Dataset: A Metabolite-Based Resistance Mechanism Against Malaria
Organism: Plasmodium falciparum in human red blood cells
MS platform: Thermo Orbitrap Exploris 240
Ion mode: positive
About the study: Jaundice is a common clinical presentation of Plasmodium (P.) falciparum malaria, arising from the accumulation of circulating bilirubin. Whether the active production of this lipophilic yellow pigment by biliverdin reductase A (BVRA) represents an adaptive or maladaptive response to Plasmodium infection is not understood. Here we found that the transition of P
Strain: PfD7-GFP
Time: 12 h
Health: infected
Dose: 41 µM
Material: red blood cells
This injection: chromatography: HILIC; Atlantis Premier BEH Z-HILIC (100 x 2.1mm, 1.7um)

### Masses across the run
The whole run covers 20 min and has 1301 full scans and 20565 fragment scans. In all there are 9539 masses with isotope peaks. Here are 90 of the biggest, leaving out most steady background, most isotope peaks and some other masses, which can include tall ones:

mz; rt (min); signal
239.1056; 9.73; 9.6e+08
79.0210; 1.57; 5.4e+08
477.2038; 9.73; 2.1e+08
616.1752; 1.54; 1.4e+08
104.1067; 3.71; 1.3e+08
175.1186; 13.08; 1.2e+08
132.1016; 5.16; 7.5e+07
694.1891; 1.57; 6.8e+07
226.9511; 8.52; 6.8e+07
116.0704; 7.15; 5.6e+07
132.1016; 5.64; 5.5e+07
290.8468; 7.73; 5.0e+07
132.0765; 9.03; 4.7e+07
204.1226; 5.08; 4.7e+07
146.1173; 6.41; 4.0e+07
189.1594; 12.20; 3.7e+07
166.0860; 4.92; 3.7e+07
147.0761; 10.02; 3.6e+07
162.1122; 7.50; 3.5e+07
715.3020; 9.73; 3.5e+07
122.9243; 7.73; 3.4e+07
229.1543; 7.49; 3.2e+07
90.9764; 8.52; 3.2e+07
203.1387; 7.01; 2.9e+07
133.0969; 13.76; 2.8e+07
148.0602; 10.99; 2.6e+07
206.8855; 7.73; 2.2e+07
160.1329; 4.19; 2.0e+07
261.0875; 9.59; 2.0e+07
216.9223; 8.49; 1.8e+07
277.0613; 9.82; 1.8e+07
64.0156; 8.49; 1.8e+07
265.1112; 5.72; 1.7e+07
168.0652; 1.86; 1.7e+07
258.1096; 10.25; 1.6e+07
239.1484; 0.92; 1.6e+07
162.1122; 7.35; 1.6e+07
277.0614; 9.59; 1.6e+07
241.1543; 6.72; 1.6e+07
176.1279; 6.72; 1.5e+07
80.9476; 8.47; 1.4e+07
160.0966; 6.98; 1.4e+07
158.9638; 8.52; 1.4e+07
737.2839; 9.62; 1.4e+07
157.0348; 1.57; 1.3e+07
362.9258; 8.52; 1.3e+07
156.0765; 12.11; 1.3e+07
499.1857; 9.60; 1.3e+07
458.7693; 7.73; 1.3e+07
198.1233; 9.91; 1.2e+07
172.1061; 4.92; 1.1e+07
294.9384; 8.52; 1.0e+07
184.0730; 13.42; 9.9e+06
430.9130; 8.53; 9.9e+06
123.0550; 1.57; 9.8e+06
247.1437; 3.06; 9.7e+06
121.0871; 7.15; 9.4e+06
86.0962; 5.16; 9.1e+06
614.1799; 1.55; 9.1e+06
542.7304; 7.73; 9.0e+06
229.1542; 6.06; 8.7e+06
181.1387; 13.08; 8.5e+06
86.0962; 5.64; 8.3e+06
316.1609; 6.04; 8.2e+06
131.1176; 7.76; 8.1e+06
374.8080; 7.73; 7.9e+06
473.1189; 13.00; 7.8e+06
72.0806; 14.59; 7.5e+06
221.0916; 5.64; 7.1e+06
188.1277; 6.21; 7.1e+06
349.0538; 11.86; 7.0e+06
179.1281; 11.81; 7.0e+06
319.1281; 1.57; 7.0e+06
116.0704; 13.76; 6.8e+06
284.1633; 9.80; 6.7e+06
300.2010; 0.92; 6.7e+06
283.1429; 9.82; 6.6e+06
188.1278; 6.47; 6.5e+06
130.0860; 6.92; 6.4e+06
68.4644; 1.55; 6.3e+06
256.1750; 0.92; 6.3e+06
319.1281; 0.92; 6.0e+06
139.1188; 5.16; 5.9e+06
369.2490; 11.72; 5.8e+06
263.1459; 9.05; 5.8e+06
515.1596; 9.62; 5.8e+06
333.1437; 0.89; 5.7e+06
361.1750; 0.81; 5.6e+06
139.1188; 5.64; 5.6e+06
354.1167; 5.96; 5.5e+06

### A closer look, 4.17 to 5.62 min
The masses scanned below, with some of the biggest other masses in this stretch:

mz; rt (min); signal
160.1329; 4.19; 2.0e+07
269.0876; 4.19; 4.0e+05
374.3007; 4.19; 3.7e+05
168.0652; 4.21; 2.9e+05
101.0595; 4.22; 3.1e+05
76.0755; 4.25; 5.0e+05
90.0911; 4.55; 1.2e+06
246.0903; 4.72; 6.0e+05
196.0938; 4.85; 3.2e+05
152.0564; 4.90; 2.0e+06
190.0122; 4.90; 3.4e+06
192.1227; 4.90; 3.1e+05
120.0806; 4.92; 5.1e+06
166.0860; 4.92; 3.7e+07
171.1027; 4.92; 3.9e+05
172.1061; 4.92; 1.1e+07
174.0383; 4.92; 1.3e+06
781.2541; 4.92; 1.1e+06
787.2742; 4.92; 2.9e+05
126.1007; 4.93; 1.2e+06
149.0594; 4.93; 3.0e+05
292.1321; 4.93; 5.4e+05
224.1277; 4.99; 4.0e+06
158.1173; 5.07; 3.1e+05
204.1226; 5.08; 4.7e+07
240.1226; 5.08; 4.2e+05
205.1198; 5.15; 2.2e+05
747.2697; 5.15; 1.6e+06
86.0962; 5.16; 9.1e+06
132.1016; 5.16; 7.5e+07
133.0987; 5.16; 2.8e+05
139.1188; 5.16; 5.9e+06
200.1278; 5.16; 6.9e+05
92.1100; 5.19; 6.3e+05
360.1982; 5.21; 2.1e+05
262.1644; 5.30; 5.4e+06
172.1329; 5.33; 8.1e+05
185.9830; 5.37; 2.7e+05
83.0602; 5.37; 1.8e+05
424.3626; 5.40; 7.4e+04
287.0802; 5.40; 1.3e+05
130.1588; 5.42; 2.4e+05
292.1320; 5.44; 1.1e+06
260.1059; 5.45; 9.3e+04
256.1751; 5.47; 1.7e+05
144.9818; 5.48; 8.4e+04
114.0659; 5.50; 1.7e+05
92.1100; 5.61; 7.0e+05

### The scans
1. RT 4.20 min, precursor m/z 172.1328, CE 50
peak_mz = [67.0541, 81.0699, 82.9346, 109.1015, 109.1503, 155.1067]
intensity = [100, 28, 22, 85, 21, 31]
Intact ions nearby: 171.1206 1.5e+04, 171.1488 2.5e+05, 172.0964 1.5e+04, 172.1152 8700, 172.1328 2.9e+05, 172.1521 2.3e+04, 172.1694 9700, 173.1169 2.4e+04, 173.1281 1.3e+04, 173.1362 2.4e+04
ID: The ion is C9H18NO2+.
Peak assignments:
- 67.0541 C5H7+ (loss of C4H11NO2)
- 81.0699 C6H9+ (loss of C3H9NO2)
- 109.1015 C8H13+ (loss of CH5NO2)
- 155.1067 C9H15O2+ (loss of NH3)

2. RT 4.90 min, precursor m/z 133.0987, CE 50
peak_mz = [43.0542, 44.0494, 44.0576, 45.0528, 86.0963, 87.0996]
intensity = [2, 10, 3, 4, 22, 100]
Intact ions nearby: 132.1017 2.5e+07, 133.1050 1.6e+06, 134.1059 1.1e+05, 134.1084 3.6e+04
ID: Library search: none. Formula: undetermined. By mass alone: 86.0963 C5H12N+, 44.0494 C2H6N+. Possible markers: 86.0963 (leucine or isoleucine immonium). The spectrum may be mixed.

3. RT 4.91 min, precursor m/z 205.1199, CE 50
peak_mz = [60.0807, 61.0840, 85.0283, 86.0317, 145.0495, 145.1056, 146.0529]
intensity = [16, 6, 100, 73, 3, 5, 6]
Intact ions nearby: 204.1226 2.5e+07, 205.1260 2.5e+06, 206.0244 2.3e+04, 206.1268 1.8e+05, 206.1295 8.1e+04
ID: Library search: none. Formula: undetermined. By mass alone: 85.0283 C4H5O2+, 60.0807 C3H10N+. Possible markers: 85.0283 (the acylcarnitine marker). The spectrum may be mixed.

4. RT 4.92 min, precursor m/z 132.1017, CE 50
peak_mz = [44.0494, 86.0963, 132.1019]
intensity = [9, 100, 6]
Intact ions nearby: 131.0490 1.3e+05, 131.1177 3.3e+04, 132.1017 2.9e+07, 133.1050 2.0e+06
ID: [M+H]+ of C6H13NO2; probably Leucine, CC(C)CC(N)C(=O)O or a near isomer.
Peak assignments:
- 44.0494 C2H6N+ (loss of C4H8O2)
- 86.0963 C5H12N+ (loss of CH2O2)
- 132.1019 C6H14NO2+ (precursor)

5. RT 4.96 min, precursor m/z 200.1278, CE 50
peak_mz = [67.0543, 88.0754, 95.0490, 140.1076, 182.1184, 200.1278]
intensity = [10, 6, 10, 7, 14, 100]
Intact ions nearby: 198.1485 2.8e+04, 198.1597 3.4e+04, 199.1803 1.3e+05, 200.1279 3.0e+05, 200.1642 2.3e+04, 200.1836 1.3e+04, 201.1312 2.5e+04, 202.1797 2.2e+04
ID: Likely formula C10H17NO3 ([M+H]+, ion C10H18NO3+).
Peak assignments:
- 67.0543 C5H7+ (loss of C5H11NO3)
- 88.0754 C4H10NO+ (loss of C6H8O2)
- 95.0490 C6H7O+ (loss of C4H11NO2)
- 140.1076 C8H14NO+ (loss of C2H4O2)
- 182.1184 C10H16NO2+ (loss of H2O)
- 200.1278 C10H18NO3+ (precursor)

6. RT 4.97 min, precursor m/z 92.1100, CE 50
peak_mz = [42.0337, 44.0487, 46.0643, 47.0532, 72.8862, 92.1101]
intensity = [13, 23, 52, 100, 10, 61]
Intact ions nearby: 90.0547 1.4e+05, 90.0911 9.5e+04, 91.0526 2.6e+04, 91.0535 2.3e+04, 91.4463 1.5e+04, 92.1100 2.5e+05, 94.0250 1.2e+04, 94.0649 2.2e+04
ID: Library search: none. Formula: undetermined. Mass differences fit C2H7N to 47.0532.

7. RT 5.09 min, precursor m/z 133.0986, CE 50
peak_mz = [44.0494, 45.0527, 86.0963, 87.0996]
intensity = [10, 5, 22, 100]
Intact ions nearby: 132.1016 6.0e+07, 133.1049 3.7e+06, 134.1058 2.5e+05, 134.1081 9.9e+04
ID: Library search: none. Formula: undetermined. By mass alone: 86.0963 C5H12N+, 44.0494 C2H6N+. Possible markers: 86.0963 (leucine or isoleucine immonium). The spectrum may be mixed.

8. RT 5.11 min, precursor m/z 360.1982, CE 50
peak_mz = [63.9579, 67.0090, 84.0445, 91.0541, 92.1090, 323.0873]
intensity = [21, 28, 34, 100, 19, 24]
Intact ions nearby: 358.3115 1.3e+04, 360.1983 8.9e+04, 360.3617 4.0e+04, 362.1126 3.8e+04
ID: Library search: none. Ranked ion formulas (unconfirmed): C21H30NO2S+ 0.23. By mass alone: 91.0541 C7H7+, 84.0445 C4H6NO+. Possible markers: 91.0541 (benzyl or tropylium), 84.0445 (glutamate or glutamine fragment).

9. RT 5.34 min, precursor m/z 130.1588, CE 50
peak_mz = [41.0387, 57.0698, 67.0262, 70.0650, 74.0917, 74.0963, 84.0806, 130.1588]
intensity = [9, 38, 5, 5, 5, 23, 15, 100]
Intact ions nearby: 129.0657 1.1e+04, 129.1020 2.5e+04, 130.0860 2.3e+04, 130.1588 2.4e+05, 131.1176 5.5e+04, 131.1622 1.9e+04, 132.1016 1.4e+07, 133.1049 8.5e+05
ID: The ion is C8H20N+.
Peak assignments:
- 41.0387 C3H5+
- 57.0698 C4H9+ (loss of C4H11N)
- 74.0963 C4H12N+ (loss of C4H8)
- 130.1588 C8H20N+ (precursor)

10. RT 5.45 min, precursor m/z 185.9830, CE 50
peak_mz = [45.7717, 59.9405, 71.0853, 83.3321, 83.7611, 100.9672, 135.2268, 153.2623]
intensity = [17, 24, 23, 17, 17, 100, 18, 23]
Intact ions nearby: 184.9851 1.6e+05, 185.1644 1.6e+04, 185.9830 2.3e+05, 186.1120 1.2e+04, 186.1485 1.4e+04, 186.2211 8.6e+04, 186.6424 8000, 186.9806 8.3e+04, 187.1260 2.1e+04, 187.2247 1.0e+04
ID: Reads as inorganic or metal-containing ion. A better scan would help confirm this.

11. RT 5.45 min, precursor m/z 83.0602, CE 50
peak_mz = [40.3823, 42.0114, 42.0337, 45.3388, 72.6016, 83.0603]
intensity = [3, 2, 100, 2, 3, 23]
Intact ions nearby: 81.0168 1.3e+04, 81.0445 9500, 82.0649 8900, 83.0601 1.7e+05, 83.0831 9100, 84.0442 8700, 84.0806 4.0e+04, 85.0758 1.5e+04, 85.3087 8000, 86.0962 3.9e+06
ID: The ion is C4H7N2+. A better scan would help confirm this.
Peak assignments:
- 42.0337 C2H4N+ (loss of C2H3N)
- 83.0603 C4H7N2+ (precursor)

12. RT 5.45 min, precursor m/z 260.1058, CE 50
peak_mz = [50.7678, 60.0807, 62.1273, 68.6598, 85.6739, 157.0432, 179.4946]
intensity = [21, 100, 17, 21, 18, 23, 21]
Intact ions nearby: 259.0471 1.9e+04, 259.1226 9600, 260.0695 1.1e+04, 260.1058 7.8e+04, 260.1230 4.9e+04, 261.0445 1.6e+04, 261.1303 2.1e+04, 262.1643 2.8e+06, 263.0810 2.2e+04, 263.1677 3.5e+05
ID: Best ion formula, uncertain: C10H18N3O3S+. A better scan would help confirm this.
Peak assignments:
- 60.0807 C3H10N+
- 157.0432 C6H9N2OS+ (loss of C4H9NO2)

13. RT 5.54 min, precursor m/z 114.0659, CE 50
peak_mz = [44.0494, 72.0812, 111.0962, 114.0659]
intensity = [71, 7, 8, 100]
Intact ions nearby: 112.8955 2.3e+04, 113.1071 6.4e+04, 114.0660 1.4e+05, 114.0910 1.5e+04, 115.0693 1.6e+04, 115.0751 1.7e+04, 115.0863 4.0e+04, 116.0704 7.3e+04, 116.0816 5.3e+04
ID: Likely formula C4H7N3O ([M+H]+, ion C4H8N3O+).
Possible structures for C4H7N3O [M+H]+ (probability):
- Creatinine, CN1CC(=O)NC1=N, p=37%
- other, p=63%
Peak assignments:
- 44.0494 C2H6N+ (loss of C2H2N2O)
- 114.0659 C4H8N3O+ (precursor)

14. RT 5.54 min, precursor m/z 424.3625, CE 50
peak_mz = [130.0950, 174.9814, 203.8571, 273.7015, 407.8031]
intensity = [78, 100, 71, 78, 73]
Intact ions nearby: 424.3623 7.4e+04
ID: Best ion formula, uncertain: C22H50NO6+. A better scan would help confirm this. Some main peaks are unassigned, so the spectrum may be mixed.

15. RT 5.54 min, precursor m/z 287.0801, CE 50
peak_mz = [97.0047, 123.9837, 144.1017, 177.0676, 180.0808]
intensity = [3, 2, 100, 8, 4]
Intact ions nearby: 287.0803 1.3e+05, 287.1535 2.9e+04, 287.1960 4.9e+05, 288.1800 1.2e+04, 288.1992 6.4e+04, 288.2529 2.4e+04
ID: Best ion formula, uncertain: C9H21O6P2+. A better scan would help confirm this. Some main peaks are unassigned, so the spectrum may be mixed. The spectrum may be mixed.

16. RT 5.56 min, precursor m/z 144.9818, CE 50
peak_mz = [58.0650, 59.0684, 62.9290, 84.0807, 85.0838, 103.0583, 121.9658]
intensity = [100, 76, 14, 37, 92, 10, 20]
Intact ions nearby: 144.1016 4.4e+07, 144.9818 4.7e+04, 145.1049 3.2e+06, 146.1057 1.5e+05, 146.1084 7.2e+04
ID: Reads as inorganic or metal-containing ion. A better scan would help confirm this. The spectrum may be mixed.

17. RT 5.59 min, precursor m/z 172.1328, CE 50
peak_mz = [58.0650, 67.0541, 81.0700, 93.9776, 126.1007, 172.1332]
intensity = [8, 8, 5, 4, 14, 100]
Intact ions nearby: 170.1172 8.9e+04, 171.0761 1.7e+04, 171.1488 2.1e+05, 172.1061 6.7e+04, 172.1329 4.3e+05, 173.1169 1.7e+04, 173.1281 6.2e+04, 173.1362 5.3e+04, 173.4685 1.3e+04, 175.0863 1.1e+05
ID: The ion is C9H18NO2+.
Possible structures (probability):
- 4-cyclopropyl-1-methyl-1-oxidopiperidin-1-ium-4-ol, C[N+]1([O-])CCC(O)(C2CC2)CC1 as [M+H]+, p=9%
- Levodione, CC1CC(=O)CC(C)(C)C1=O as [M+NH4]+, p=4%
- other, p=87%
Peak assignments:
- 58.0650 C3H8N+ (loss of C6H10O2)
- 67.0541 C5H7+ (loss of C4H11NO2)
- 81.0700 C6H9+ (loss of C3H9NO2)
- 172.1332 C9H18NO2+ (precursor)

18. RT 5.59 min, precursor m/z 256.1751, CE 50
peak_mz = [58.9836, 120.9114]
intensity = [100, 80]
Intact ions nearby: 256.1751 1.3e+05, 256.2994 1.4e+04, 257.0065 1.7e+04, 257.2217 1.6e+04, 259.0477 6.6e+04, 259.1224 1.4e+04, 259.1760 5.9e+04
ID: Best ion formula, uncertain: C10H26NO6+. This ion alone may not settle the call.

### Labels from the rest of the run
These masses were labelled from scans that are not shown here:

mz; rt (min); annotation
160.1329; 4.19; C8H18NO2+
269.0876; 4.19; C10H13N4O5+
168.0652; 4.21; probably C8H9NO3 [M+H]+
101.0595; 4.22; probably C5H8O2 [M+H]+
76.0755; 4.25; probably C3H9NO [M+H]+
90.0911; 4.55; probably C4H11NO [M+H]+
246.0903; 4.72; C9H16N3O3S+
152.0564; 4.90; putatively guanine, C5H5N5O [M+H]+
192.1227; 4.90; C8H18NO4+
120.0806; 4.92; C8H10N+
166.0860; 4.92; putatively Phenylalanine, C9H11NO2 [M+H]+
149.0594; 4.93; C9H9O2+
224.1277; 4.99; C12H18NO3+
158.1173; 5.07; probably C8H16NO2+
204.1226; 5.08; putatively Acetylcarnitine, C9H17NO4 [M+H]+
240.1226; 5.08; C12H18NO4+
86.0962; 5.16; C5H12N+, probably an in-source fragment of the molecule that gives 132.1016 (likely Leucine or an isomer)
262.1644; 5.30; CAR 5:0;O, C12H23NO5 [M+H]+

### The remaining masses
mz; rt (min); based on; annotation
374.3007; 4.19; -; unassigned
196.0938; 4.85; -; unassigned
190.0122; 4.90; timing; probably [M+K]+ of the molecule that gives 152.0564 (putatively guanine)
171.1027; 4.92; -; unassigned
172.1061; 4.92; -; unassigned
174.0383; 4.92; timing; probably [M+Na]+ of the molecule that gives 152.0564 (putatively guanine)
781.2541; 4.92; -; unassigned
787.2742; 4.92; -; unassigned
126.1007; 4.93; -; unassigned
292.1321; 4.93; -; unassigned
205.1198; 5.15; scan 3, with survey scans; probably an isotope peak of 204.1226
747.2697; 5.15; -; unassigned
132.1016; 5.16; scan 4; likely Leucine or an isomer, C6H13NO2 [M+H]+
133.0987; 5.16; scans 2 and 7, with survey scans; probably an isotope peak of 132.1016
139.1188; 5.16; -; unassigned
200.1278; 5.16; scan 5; probably C10H17NO3 [M+H]+
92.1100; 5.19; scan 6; unassigned
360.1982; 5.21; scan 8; unassigned
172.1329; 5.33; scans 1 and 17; C9H18NO2+
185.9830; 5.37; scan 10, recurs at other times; probably an inorganic or metal-containing ion (perhaps background, or a peak's tail)
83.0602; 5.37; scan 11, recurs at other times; probably C4H7N2+ (perhaps background, or a peak's tail)
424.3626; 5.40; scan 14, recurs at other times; tentatively C22H50NO6+ (the spectrum may be mixed) (perhaps background, or a peak's tail)
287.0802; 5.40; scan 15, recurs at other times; tentatively C9H21O6P2+ (the spectrum may be mixed) (perhaps background, or a peak's tail)
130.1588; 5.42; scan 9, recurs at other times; C8H20N+ (perhaps background, or a peak's tail)
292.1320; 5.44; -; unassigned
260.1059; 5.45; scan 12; tentatively C10H18N3O3S+
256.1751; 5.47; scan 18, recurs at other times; tentatively C10H26NO6+ (perhaps background, or a peak's tail)
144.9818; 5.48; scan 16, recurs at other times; probably an inorganic or metal-containing ion (perhaps background, or a peak's tail)
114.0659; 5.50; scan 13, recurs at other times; probably C4H7N3O [M+H]+ (perhaps background, or a peak's tail)
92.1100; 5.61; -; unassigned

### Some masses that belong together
- At 4.90 min, 3 masses probably come from one molecule, putatively guanine (C5H5N5O): 152.0564 [M+H]+, 174.0383 [M+Na]+ and 190.0122 [M+K]+.
- At 5.16 min, 2 masses probably come from one molecule, likely Leucine or an isomer (C6H13NO2): 132.1016 [M+H]+ and 86.0962 fragment.